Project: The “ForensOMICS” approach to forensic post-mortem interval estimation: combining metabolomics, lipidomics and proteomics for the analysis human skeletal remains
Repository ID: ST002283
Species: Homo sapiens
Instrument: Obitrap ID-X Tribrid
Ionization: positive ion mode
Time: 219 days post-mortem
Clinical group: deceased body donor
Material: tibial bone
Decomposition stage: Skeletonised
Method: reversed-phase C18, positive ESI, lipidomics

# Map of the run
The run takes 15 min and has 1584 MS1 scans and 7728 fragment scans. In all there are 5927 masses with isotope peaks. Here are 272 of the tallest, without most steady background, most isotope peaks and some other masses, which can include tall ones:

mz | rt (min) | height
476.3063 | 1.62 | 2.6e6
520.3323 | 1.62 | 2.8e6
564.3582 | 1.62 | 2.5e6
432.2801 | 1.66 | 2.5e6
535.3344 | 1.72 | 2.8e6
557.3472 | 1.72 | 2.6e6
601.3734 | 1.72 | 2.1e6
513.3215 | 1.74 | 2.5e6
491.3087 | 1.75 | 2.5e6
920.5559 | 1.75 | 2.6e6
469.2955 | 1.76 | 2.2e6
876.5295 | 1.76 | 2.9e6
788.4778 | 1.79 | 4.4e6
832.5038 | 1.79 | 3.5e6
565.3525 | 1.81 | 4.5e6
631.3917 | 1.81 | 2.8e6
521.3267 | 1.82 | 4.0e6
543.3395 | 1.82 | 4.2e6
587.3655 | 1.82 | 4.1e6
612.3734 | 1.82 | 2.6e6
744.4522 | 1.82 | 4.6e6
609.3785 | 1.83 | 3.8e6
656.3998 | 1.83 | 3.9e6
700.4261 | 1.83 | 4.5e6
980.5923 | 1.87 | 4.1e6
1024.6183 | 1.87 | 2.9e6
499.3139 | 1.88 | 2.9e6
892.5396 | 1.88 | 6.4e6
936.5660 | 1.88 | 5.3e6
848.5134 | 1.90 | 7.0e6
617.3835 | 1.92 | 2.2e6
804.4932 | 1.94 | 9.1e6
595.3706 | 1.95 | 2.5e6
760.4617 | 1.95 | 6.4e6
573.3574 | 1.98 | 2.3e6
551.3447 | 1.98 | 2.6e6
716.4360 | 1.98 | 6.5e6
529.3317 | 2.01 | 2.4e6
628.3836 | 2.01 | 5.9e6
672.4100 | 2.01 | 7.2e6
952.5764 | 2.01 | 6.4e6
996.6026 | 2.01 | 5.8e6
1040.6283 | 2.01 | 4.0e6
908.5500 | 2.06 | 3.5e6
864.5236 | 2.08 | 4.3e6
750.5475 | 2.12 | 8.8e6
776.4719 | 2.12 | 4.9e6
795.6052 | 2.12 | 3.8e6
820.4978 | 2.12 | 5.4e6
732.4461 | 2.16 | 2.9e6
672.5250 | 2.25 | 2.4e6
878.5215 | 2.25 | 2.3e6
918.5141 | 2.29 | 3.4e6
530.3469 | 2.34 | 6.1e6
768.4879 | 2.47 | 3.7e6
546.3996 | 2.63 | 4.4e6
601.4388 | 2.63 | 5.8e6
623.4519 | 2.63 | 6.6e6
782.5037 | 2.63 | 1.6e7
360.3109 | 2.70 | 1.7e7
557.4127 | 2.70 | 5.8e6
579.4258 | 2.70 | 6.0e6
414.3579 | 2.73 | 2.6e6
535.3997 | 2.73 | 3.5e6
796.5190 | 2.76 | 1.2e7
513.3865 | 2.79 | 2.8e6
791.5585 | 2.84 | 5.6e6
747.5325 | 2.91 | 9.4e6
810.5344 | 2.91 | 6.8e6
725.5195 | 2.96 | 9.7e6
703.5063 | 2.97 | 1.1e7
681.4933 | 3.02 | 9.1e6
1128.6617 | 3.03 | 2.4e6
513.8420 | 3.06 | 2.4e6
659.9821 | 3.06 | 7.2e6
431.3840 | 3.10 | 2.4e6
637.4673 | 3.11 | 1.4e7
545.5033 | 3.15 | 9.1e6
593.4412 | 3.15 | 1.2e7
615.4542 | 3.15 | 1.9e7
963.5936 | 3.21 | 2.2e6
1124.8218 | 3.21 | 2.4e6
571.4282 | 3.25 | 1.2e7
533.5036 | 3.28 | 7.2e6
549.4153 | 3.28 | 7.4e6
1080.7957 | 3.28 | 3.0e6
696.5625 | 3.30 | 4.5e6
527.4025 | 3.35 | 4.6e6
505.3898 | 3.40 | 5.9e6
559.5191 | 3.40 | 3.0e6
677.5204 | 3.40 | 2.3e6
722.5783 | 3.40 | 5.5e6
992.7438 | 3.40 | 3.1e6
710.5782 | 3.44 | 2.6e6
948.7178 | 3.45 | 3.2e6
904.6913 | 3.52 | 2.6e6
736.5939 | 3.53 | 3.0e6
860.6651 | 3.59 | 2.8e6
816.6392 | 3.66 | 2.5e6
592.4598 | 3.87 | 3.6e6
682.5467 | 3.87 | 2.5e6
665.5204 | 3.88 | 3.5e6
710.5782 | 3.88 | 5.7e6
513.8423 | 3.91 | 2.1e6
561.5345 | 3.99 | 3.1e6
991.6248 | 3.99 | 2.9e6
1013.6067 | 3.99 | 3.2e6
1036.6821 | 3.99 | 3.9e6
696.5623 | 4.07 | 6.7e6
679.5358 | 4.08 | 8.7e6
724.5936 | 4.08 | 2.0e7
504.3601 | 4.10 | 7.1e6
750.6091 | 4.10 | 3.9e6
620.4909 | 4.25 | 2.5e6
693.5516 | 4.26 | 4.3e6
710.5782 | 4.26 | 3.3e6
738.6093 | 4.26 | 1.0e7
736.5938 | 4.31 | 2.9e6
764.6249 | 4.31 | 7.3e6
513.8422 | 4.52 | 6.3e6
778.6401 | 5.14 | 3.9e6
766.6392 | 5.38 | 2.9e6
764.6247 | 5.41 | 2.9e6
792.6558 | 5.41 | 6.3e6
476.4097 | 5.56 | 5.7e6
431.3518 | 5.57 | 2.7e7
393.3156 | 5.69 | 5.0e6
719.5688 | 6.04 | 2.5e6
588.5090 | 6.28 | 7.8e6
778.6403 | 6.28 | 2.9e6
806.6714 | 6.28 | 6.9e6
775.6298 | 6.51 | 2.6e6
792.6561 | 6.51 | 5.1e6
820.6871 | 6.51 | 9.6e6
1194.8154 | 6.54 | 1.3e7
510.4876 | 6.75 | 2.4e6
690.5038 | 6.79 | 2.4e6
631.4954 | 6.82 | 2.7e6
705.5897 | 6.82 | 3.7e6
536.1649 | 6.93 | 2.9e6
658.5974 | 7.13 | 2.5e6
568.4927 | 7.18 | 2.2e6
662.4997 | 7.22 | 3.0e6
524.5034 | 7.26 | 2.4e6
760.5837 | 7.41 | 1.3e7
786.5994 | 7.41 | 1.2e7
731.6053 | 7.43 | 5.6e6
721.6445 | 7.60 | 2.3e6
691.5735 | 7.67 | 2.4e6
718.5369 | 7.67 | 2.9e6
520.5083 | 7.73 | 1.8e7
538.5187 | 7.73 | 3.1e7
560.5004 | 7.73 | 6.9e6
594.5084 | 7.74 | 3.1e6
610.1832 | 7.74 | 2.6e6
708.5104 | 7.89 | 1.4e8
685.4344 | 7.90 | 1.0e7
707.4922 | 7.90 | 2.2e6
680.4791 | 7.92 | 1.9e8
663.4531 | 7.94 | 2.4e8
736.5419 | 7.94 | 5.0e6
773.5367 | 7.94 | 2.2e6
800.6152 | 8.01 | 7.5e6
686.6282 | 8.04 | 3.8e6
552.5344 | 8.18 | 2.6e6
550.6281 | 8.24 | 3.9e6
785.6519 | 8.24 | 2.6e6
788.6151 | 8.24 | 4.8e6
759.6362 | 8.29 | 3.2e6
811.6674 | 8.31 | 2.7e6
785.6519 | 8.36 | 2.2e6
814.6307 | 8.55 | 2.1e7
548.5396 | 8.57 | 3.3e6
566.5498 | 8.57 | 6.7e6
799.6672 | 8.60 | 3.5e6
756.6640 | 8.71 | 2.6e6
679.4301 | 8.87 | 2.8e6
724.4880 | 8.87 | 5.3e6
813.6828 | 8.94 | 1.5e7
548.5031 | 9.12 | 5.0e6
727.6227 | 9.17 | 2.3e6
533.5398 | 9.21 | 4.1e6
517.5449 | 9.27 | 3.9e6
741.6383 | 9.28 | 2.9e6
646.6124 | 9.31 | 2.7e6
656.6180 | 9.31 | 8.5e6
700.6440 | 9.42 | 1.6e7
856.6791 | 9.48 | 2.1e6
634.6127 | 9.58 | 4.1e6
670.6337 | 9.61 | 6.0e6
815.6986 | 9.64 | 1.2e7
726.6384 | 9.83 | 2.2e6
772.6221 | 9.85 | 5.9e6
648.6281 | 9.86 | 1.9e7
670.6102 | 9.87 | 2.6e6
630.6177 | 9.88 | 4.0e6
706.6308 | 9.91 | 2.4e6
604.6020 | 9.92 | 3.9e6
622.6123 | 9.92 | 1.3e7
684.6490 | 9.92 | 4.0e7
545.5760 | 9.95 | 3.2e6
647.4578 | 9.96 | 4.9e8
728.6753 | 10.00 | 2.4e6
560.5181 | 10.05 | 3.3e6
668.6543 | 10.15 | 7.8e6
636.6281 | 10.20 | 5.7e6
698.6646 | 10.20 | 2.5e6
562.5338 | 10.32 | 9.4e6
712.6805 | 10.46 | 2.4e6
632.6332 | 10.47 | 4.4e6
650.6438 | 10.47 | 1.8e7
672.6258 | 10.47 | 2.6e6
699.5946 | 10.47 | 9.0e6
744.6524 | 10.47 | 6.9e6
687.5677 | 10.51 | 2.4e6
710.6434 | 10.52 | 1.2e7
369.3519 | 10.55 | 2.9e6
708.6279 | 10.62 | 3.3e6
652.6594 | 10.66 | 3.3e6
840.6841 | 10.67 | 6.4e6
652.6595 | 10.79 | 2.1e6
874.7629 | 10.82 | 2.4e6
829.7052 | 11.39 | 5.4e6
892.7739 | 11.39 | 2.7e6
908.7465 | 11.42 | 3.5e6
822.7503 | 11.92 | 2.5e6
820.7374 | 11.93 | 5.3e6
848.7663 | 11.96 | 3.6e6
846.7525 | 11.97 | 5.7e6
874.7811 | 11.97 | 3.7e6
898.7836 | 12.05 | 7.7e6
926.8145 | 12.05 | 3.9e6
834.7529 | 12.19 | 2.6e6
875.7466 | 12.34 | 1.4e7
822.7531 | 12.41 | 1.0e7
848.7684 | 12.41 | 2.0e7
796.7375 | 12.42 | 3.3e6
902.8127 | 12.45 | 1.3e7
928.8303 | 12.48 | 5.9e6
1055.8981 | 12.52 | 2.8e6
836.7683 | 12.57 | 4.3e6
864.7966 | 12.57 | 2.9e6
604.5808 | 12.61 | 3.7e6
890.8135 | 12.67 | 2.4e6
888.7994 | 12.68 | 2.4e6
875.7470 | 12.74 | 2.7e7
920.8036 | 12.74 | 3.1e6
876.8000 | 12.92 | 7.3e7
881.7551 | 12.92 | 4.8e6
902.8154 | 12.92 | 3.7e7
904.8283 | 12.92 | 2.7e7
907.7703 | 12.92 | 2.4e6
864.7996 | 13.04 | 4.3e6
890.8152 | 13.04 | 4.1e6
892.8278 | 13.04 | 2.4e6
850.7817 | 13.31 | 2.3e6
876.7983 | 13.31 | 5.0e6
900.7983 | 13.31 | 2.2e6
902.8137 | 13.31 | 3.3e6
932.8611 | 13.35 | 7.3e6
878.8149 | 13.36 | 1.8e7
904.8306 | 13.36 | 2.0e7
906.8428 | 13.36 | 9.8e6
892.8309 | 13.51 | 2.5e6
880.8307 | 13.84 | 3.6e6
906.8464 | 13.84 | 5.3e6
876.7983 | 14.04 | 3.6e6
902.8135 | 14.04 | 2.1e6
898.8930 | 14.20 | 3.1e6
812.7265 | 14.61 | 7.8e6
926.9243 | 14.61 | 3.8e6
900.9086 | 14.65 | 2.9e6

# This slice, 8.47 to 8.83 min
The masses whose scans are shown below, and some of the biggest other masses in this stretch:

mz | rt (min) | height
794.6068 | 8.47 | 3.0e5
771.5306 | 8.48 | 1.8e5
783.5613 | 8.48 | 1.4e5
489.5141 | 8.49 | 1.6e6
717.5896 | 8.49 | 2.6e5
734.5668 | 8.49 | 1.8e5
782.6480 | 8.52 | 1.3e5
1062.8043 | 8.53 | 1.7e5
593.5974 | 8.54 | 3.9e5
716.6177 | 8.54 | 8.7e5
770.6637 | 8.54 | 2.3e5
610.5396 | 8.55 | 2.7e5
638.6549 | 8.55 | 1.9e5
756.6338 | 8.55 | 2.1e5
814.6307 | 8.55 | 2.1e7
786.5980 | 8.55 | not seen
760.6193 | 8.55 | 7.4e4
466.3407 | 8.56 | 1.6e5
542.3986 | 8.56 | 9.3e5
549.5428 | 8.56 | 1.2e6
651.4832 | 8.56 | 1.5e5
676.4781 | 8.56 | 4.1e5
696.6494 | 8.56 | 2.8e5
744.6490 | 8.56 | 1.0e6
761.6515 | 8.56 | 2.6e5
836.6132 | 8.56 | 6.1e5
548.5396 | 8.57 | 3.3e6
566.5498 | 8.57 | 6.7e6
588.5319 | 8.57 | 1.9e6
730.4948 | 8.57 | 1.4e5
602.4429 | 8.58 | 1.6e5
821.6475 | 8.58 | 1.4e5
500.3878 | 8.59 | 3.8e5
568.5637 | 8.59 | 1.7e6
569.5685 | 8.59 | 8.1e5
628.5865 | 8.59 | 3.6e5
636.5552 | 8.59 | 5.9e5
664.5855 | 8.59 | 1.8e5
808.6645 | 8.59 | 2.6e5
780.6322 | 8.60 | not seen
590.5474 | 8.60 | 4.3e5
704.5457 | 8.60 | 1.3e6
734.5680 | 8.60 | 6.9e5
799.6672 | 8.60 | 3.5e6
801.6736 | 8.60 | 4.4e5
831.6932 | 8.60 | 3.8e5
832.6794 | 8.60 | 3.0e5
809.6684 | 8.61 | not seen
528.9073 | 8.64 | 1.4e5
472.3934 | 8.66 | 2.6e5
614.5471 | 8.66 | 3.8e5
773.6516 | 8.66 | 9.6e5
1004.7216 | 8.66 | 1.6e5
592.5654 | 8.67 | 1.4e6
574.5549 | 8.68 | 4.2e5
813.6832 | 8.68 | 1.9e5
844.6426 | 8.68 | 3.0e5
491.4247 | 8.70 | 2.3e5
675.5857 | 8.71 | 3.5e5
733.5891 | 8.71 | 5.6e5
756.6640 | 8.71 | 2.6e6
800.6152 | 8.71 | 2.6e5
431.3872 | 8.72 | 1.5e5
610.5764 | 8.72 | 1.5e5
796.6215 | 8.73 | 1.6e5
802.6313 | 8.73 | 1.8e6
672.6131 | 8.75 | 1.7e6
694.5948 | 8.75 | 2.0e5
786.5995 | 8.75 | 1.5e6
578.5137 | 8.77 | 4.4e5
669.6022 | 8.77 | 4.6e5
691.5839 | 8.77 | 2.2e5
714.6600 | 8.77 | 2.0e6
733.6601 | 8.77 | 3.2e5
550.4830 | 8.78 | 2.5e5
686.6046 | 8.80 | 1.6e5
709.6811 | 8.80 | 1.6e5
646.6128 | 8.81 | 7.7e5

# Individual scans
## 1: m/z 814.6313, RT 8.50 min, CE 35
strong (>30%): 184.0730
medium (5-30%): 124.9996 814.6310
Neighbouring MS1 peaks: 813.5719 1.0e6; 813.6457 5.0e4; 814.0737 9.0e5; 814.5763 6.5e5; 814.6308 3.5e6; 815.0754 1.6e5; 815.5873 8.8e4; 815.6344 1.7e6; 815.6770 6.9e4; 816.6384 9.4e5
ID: [M+H]+ of PC 38:2, C46H88NO8P.
Peak formulas, by exact mass:
124.9996 = C2H6O4P+
184.0730 = C5H15NO4P+
814.6310 = precursor

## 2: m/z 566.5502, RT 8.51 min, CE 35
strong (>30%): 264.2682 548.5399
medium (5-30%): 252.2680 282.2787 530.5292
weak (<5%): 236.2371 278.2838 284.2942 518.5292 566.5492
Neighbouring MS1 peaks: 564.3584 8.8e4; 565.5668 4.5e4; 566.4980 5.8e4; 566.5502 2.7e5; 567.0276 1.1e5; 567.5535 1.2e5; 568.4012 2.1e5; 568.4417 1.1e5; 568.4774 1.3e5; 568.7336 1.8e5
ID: Level 3: Cer 18:1;O2/18:0 | C36H71NO3 | [M+H]+.
Peak formulas, by exact mass:
236.2371 = C16H30N+
252.2680 = C17H34N+
264.2682 = C18H34N+
282.2787 = C18H36NO+
530.5292 = C36H68NO+
548.5399 = C36H70NO2+
566.5492 = precursor

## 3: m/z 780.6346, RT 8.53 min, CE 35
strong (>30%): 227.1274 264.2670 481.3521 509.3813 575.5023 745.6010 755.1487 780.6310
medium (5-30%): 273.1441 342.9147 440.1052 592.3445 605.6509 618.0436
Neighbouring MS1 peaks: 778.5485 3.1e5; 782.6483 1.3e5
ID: Lipid: HexCer 18:1;O2/22:2 (C46H85NO8, [M+H]+).
Peak formulas, by exact mass:
227.1274 = C12H19O4+
264.2670 = C18H34N+
481.3521 = C28H49O6+
509.3813 = C30H53O6+
575.5023 = C37H67O4+
780.6310 = precursor

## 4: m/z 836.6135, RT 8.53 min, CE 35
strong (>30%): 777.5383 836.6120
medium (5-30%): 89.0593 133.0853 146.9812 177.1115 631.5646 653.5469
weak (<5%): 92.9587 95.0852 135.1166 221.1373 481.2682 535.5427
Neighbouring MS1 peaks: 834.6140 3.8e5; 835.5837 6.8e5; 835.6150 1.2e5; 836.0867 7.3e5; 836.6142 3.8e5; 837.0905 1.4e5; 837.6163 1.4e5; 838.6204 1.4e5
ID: Appears at about the same time as scan 1, and the two masses fit one molecule, C46H88NO8P, as [M+H]+ there and [M+Na]+ here. [M+Na]+ of PC 38:2, C46H88NO8P. This ion alone may not settle the call.
Peak formulas, by exact mass:
95.0852 = C7H11+
135.1166 = C10H15+
146.9812 = C2H5NaO4P+
481.2682 = C24H43NaO6P+
535.5427 = C36H71O2+
631.5646 = C41H75O4+
777.5383 = C43H79NaO8P+
836.6120 = precursor

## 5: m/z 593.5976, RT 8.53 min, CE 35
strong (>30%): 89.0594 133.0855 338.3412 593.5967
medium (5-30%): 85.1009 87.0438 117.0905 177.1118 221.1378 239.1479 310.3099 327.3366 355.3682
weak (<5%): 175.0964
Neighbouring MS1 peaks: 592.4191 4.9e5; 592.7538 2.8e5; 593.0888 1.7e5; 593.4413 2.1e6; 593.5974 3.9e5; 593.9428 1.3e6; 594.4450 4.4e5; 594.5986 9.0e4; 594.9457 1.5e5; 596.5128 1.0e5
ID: Tentatively CCCCCCCCCCCCCCCCCC(=O)NCCNC(=O)CCCCCCCCCCCCCCCCC or a related isomer (C38H76N2O2, [M+H]+). The spectrum may be mixed.
Peak formulas, by exact mass:
85.1009 = C6H13+
87.0438 = C4H7O2+
117.0905 = C6H13O2+
310.3099 = C20H40NO+
327.3366 = C20H43N2O+
338.3412 = C22H44NO+
355.3682 = C22H47N2O+
593.5967 = precursor

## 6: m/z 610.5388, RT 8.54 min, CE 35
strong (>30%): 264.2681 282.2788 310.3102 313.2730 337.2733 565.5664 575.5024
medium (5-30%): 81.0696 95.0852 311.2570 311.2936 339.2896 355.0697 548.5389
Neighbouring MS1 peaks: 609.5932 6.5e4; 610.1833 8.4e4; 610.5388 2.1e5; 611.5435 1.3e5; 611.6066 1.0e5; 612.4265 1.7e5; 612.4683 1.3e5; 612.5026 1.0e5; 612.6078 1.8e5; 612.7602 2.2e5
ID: Composition C37H72NO5+; not identified further.
Peak formulas, by exact mass:
81.0696 = C6H9+
95.0852 = C7H11+
264.2681 = C18H34N+
282.2788 = C18H36NO+
310.3102 = C20H40NO+
311.2570 = C19H35O3+
311.2936 = C20H39O2+
313.2730 = C19H37O3+
337.2733 = C21H37O3+
339.2896 = C21H39O3+
548.5389 = C36H70NO2+
575.5024 = C37H67O4+

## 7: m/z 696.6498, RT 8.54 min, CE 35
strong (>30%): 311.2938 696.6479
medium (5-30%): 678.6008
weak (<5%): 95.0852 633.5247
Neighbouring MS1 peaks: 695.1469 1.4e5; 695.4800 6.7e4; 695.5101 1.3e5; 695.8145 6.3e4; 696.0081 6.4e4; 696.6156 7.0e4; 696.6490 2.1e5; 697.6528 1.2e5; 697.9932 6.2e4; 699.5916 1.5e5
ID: Tentative composition C43H86NO5+.
Ranked candidates:
2-hydroxyethyl-methyl-bis(2-octadecanoyloxyethyl)azanium, CCCCCCCCCCCCCCCCCC(=O)OCC[N+](C)(CCO)CCOC(=O)CCCCCCCCCCCCCCCCC as [M]+: 43%
CCCCCCCCCCCCCCCCCC(=O)OCCN(CCCO)CCOC(=O)CCCCCCCCCCCCCCCCC as [M+H]+: 5%
none of these: 52%
Peak formulas, by exact mass:
95.0852 = C7H11+
311.2938 = C20H39O2+
696.6479 = precursor

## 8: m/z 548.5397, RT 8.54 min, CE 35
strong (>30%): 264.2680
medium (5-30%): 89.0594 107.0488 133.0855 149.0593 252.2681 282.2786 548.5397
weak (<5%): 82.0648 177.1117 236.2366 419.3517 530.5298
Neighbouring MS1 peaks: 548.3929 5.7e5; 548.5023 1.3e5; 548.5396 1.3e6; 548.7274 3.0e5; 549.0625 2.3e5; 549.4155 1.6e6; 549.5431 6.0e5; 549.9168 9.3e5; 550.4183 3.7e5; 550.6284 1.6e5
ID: Elutes with scan 2, and together they fit one molecule, C36H71NO3, as [M+H]+ there and [M+H-H2O]+ here. So this ion is probably C36H70NO2+.
Peak formulas, by exact mass:
107.0488 = C7H7O+
252.2681 = C17H34N+
264.2680 = C18H34N+
282.2786 = C18H36NO+
530.5298 = C36H68NO+
548.5397 = precursor

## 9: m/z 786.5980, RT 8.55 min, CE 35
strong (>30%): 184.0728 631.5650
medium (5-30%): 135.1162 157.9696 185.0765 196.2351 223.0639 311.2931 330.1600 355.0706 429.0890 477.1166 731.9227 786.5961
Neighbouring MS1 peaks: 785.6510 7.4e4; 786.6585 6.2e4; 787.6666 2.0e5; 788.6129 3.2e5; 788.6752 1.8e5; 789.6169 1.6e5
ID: [M+H]+ of PC 36:2, C44H84NO8P (rule-based lipid annotation).
Peak formulas, by exact mass:
135.1162 = C10H15+
184.0728 = C5H15NO4P+
311.2931 = C20H39O2+
631.5650 = C41H75O4+
786.5961 = precursor

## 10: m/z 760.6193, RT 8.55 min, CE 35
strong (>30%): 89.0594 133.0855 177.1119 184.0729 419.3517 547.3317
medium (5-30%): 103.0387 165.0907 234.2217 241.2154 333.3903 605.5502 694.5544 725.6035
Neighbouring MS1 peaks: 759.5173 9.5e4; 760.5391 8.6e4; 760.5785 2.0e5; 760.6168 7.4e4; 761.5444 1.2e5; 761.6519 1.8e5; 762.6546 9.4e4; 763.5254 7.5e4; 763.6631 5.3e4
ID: By mass alone: 165.0907 C10H13O2+, 103.0387 C4H7O3+, 89.0594 C4H9O2+. The spectrum may be mixed.

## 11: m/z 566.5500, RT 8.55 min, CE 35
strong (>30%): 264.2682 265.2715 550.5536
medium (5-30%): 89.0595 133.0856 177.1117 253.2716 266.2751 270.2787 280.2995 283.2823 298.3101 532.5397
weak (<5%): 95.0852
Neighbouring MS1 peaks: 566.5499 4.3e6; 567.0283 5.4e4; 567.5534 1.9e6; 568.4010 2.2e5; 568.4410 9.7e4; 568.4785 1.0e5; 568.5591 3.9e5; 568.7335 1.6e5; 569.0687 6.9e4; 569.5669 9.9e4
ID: [M+H]+ of Cer 18:1;O2/18:0, C36H71NO3 (rule-based lipid annotation).
Peak formulas, by exact mass:
95.0852 = C7H11+
264.2682 = C18H34N+
270.2787 = C17H36NO+
280.2995 = C19H38N+
298.3101 = C19H40NO+

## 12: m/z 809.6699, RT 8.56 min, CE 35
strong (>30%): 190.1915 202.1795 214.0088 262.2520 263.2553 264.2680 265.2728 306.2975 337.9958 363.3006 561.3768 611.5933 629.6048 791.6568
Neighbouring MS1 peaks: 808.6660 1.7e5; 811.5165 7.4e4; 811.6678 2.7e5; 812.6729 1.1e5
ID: Tentative composition C48H90NO8+. The selected precursor is its M+1 isotope peak.

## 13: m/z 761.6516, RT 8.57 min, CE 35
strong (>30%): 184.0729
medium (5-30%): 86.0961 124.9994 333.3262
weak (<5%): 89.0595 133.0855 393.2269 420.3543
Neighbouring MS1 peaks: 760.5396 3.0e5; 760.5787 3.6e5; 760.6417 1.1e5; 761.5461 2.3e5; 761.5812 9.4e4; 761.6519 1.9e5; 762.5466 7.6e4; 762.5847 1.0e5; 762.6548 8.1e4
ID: Probably SM 38:0;O2, C43H89N2O6P, as [M+H]+. The spectrum may be mixed.
Peak formulas, by exact mass:
86.0961 = C5H12N+
124.9994 = C2H6O4P+
184.0729 = C5H15NO4P+

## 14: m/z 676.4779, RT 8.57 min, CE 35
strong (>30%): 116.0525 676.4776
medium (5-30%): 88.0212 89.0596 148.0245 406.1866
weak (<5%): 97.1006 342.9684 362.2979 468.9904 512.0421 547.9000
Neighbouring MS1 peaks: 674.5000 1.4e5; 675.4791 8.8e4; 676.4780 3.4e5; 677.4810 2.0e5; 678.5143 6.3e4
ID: By mass alone: 97.1006 C7H13+, 89.0596 C4H9O2+.

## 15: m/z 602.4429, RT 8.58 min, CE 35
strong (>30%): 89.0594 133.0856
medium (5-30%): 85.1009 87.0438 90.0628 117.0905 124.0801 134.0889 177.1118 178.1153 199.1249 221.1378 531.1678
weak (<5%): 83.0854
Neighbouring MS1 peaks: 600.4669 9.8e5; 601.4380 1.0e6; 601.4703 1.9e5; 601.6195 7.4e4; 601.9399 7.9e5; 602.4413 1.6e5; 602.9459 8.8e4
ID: By mass alone: 117.0905 C6H13O2+, 89.0594 C4H9O2+, 87.0438 C4H7O2+, 85.1009 C6H13+. The spectrum may be mixed.

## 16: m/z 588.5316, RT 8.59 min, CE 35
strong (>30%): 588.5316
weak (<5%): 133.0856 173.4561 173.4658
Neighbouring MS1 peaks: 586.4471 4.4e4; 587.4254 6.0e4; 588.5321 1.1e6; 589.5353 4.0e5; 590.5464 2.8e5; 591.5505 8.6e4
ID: Comes out with scan 2, and together they fit one molecule, C36H71NO3, as [M+H]+ there and [M+Na]+ here. That would make the ion C36H71NNaO3+.

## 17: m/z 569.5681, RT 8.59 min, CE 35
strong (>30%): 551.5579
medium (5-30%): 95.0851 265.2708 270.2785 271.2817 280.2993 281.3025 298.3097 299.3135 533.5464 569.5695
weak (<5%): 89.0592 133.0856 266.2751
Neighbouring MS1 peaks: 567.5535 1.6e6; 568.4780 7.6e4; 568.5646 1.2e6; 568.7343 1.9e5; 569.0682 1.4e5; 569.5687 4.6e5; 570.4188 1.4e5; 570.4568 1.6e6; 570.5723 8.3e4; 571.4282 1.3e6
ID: Mass differences fit H2O to 551.5579. By mass alone: 95.0851 C7H11+.

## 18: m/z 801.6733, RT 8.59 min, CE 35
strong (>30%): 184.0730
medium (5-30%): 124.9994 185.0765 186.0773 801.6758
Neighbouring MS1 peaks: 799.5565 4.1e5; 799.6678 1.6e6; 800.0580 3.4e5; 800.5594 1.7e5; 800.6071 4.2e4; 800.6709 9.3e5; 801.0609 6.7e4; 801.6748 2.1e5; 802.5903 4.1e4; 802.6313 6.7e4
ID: Probably SM 41:2;O2, C46H91N2O6P, as [M+H]+. The selected precursor is its M+2 isotope peak.

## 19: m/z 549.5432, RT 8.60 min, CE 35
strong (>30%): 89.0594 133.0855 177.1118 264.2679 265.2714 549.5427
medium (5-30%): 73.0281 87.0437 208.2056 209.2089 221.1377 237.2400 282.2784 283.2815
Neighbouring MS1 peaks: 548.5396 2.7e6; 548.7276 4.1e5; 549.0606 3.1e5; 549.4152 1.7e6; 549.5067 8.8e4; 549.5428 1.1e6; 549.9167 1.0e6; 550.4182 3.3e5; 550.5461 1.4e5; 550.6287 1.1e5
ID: A weak lead: Cer 36:1;O2, C36H71NO3, [M+H-H2O]+. The selected precursor is its M+1 isotope peak. The spectrum may be mixed.

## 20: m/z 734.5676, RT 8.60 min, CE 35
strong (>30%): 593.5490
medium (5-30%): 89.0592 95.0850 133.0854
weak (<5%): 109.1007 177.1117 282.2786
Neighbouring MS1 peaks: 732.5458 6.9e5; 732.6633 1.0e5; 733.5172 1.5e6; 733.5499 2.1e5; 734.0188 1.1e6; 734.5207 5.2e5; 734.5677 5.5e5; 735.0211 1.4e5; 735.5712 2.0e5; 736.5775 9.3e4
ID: Composition C40H81NO8P+; not identified further. Class: Glycerophospholipids.
Peak formulas, by exact mass:
95.0850 = C7H11+
593.5490 = C38H73O4+

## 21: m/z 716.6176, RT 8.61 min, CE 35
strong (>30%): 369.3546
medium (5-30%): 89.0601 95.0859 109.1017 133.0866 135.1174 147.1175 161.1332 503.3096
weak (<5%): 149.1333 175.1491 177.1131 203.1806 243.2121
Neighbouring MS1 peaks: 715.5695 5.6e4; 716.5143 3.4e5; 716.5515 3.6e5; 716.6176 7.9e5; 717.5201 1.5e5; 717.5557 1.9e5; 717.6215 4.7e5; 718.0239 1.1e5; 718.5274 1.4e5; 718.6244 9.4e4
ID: By mass alone: 95.0859 C7H11+, 89.0601 C4H9O2+.

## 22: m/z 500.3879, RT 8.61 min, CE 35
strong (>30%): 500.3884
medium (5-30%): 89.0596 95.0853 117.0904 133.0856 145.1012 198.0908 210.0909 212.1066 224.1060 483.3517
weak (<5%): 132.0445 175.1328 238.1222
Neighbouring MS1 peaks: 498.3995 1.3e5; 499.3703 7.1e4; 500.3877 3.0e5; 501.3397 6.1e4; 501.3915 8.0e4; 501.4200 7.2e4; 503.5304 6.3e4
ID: By mass alone: 145.1012 C11H13+, 117.0904 C6H13O2+, 95.0853 C7H11+, 89.0596 C4H9O2+.

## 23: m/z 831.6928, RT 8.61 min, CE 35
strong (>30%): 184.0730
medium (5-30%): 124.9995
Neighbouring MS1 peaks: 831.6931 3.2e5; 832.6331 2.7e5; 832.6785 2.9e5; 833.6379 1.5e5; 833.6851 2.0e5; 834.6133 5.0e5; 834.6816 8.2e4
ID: Likely formula C47H95N2O7P ([M+H]+, ion C47H96N2O7P+).
Peak formulas, by exact mass:
124.9995 = C2H6O4P+
184.0730 = C5H15NO4P+

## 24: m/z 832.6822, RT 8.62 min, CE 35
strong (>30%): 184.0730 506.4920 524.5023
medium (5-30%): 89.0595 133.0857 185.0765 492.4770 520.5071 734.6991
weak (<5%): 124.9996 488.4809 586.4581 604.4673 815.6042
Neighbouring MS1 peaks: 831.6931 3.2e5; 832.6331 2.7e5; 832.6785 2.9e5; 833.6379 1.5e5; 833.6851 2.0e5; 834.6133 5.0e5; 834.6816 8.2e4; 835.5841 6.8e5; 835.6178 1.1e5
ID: By mass alone: 89.0595 C4H9O2+.

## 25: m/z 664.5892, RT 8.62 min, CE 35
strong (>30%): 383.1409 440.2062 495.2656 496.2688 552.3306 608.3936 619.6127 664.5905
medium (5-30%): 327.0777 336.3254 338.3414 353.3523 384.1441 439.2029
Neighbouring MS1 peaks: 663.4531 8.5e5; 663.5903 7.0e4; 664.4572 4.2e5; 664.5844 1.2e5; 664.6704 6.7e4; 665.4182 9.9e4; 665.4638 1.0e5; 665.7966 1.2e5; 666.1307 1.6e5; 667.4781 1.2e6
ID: No confident match or formula. The spectrum may be mixed.

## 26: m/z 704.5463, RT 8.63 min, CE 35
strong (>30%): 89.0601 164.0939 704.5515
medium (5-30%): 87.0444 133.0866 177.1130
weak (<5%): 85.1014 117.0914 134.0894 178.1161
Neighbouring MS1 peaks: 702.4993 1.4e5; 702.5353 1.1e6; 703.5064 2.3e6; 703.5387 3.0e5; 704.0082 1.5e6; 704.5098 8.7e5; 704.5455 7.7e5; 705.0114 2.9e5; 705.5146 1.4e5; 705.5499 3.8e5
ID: By mass alone: 89.0601 C4H9O2+, 87.0444 C4H7O2+. The spectrum may be mixed.

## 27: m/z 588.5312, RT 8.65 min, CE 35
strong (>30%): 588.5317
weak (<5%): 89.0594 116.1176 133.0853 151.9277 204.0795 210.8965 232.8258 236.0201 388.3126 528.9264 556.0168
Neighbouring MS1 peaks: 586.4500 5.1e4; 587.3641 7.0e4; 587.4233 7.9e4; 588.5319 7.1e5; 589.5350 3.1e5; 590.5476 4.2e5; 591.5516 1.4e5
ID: Elutes with scan 2, and the two masses fit one molecule, C36H71NO3, as [M+H]+ there and [M+Na]+ here. So this ion is probably C36H71NNaO3+.

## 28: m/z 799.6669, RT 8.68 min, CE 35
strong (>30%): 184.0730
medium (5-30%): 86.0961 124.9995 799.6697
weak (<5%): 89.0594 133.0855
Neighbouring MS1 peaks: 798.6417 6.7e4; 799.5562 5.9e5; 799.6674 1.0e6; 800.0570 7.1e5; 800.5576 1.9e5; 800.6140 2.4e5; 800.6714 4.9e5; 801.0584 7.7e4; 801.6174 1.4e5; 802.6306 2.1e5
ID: [M+H]+ of SM 41:2;O2, C46H91N2O6P.
Peak formulas, by exact mass:
86.0961 = C5H12N+
124.9995 = C2H6O4P+
184.0730 = C5H15NO4P+
799.6697 = precursor

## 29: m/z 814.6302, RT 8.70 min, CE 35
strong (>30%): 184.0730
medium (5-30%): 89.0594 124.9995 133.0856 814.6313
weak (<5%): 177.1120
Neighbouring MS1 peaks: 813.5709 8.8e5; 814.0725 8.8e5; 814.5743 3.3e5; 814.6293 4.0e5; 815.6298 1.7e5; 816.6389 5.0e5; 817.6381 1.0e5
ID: Likely formula C46H88NO8P ([M+H]+, ion C46H89NO8P+). Class: Glycerophospholipids.
Peak formulas, by exact mass:
124.9995 = C2H6O4P+
184.0730 = C5H15NO4P+
814.6313 = precursor

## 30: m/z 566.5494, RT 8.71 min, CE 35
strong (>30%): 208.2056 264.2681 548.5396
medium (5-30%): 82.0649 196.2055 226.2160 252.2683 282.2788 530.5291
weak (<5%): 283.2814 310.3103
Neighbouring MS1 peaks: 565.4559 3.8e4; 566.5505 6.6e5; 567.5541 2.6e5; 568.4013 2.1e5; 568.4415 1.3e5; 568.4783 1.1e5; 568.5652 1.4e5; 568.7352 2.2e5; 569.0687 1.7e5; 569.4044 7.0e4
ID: Cer 36:1;O2, C36H71NO3, [M+H]+; ceramide by its class-specific fragments.
Peak formulas, by exact mass:
82.0649 = C5H8N+
196.2055 = C13H26N+
208.2056 = C14H26N+
226.2160 = C14H28NO+
252.2683 = C17H34N+
264.2681 = C18H34N+
282.2788 = C18H36NO+
310.3103 = C20H40NO+
530.5291 = C36H68NO+
548.5396 = C36H70NO2+

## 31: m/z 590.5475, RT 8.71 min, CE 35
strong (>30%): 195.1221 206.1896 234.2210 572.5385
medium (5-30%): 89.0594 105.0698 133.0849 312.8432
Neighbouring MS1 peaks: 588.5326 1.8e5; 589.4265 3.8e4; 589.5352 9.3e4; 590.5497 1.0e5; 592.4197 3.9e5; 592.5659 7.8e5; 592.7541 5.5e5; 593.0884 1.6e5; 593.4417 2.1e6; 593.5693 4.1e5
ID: Composition C36H73NNaO3+; not identified further. This ion alone may not settle the call.
Peak formulas, by exact mass:
105.0698 = C8H9+
206.1896 = C14H24N+
234.2210 = C16H28N+

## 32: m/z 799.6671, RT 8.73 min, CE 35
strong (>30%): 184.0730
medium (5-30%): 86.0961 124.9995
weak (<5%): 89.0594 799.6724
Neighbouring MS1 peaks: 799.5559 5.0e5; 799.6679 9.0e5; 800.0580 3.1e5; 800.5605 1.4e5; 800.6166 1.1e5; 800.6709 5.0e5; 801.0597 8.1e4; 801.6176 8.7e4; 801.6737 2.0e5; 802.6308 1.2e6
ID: Level 3: SM 41:2;O2 | C46H91N2O6P | [M+H]+.
Peak formulas, by exact mass:
86.0961 = C5H12N+
124.9995 = C2H6O4P+
184.0730 = C5H15NO4P+
799.6724 = precursor

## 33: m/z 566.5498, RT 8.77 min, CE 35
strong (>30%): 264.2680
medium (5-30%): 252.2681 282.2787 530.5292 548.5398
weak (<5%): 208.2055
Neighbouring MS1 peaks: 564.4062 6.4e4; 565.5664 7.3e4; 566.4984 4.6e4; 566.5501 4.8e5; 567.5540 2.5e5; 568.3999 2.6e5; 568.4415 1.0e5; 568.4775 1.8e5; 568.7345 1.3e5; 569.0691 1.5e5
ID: [M+H]+ of Cer 18:1;O2/18:0, C36H71NO3 (rule-based lipid annotation).
Peak formulas, by exact mass:
208.2055 = C14H26N+
252.2681 = C17H34N+
264.2680 = C18H34N+
282.2787 = C18H36NO+
530.5292 = C36H68NO+
548.5398 = C36H70NO2+

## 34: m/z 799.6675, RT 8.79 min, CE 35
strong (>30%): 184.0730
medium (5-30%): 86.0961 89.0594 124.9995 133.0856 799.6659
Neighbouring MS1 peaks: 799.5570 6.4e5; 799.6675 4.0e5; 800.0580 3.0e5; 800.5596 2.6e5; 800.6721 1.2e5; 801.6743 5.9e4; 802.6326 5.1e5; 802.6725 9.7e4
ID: [M+H]+ of SM 41:2;O2, C46H91N2O6P.
Peak formulas, by exact mass:
86.0961 = C5H12N+
124.9995 = C2H6O4P+
184.0730 = C5H15NO4P+
799.6659 = precursor

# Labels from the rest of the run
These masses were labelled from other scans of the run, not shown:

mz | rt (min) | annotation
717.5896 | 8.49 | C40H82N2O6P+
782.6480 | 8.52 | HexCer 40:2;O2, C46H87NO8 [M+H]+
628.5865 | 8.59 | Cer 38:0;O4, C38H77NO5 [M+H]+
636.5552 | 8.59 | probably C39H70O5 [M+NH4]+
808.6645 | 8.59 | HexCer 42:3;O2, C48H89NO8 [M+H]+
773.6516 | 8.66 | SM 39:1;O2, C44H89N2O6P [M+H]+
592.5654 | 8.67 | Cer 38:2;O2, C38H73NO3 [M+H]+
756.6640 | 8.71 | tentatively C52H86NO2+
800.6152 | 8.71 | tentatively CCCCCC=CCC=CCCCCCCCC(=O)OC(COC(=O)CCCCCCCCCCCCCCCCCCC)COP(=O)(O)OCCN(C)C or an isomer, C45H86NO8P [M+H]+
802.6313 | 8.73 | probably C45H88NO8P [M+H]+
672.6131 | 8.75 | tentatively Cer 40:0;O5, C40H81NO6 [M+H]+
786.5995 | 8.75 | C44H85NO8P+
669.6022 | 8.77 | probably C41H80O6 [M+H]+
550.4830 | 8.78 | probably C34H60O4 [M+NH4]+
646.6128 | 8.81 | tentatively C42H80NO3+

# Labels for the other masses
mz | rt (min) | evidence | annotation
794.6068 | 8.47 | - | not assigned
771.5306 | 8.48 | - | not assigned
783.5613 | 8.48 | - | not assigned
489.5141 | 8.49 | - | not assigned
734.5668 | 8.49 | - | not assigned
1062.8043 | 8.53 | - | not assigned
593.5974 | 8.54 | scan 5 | tentatively CCCCCCCCCCCCCCCCCC(=O)NCCNC(=O)CCCCCCCCCCCCCCCCC or an isomer, C38H76N2O2 [M+H]+ (the spectrum may be mixed), usually a lab contaminant
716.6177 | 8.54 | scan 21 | not assigned
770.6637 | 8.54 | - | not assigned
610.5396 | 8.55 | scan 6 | C37H72NO5+
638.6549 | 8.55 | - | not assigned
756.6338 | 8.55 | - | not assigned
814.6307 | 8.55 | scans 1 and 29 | PC 38:2, C46H88NO8P [M+H]+
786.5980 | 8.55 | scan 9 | PC 36:2, C44H84NO8P [M+H]+ (not in the survey scan, so doubtful)
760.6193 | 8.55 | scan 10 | not assigned
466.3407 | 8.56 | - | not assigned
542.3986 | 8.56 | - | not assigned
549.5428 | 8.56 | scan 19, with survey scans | probably an isotope peak of 548.5396
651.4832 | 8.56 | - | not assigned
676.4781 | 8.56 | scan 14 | not assigned
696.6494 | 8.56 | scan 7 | tentatively C43H86NO5+
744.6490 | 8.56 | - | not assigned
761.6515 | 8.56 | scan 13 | likely SM 38:0;O2, C43H89N2O6P [M+H]+ (the spectrum may be mixed)
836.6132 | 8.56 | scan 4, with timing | probably [M+Na]+ of the molecule that gives 814.6307 (PC 38:2)
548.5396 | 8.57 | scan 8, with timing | probably [M+H-H2O]+ of the molecule that gives 566.5498 (Cer 18:1;O2/18:0)
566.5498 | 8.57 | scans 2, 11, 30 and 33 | Cer 18:1;O2/18:0, C36H71NO3 [M+H]+
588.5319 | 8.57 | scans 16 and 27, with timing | probably [M+Na]+ of the molecule that gives 566.5498 (Cer 18:1;O2/18:0)
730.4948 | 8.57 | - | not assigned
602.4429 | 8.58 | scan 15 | not assigned
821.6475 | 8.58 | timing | probably [M+Na]+ of the molecule that gives 799.6672 (SM 41:2;O2)
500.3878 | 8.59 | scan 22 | not assigned
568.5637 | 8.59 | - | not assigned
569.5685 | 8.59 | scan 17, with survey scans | probably an isotope peak of 568.5637
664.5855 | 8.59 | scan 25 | not assigned
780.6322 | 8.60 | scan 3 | HexCer 18:1;O2/22:2, C46H85NO8 [M+H]+ (not in the survey scan, so doubtful)
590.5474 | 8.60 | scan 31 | probably C36H73NNaO3+
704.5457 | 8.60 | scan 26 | not assigned
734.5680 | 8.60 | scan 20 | C40H81NO8P+
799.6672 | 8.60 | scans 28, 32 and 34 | SM 41:2;O2, C46H91N2O6P [M+H]+
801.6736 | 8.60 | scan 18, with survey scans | probably an isotope peak of 799.6672
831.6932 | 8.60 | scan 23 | probably C47H95N2O7P [M+H]+
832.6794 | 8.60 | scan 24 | not assigned
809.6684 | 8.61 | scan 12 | perhaps an isotope peak of C48H90NO8+ (not in the survey scan, so doubtful)
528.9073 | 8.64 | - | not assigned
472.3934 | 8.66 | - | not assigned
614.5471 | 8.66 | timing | probably [M+Na]+ of the molecule that gives 592.5654 (Cer 38:2;O2)
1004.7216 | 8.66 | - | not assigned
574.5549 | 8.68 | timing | probably [M+H-H2O]+ of the molecule that gives 592.5654 (Cer 38:2;O2)
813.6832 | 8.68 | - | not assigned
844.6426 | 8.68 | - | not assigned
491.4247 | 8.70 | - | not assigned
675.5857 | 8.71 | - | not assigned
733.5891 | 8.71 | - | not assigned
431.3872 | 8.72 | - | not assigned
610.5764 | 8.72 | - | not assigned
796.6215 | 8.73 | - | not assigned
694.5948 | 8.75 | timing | probably [M+Na]+ of the molecule that gives 672.6131 (tentatively Cer 40:0;O5)
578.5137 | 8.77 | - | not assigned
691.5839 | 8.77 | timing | probably [M+Na]+ of the molecule that gives 669.6022 (C41H80O6)
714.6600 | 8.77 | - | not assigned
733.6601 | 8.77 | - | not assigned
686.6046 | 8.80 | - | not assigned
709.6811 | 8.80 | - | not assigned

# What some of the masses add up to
- At 8.55 min, 2 masses probably come from one molecule, PC 38:2 (C46H88NO8P): 814.6307 [M+H]+ and 836.6132 [M+Na]+.
- At 8.57 min, 3 masses probably come from one molecule, Cer 18:1;O2/18:0 (C36H71NO3): 566.5498 [M+H]+, 588.5319 [M+Na]+ and 548.5396 [M+H-H2O]+.
- At 8.60 min, 2 masses probably come from one molecule, SM 41:2;O2 (C46H91N2O6P): 799.6672 [M+H]+ and 821.6475 [M+Na]+.
- At 8.67 min, 3 masses probably come from one molecule, Cer 38:2;O2 (C38H73NO3): 592.5654 [M+H]+, 614.5471 [M+Na]+ and 574.5549 [M+H-H2O]+.
- At 8.75 min, 2 masses probably come from one molecule, tentatively Cer 40:0;O5 (C40H81NO6): 672.6131 [M+H]+ and 694.5948 [M+Na]+.
- At 8.77 min, 2 masses probably come from one molecule, C41H80O6: 669.6022 [M+H]+ and 691.5839 [M+Na]+.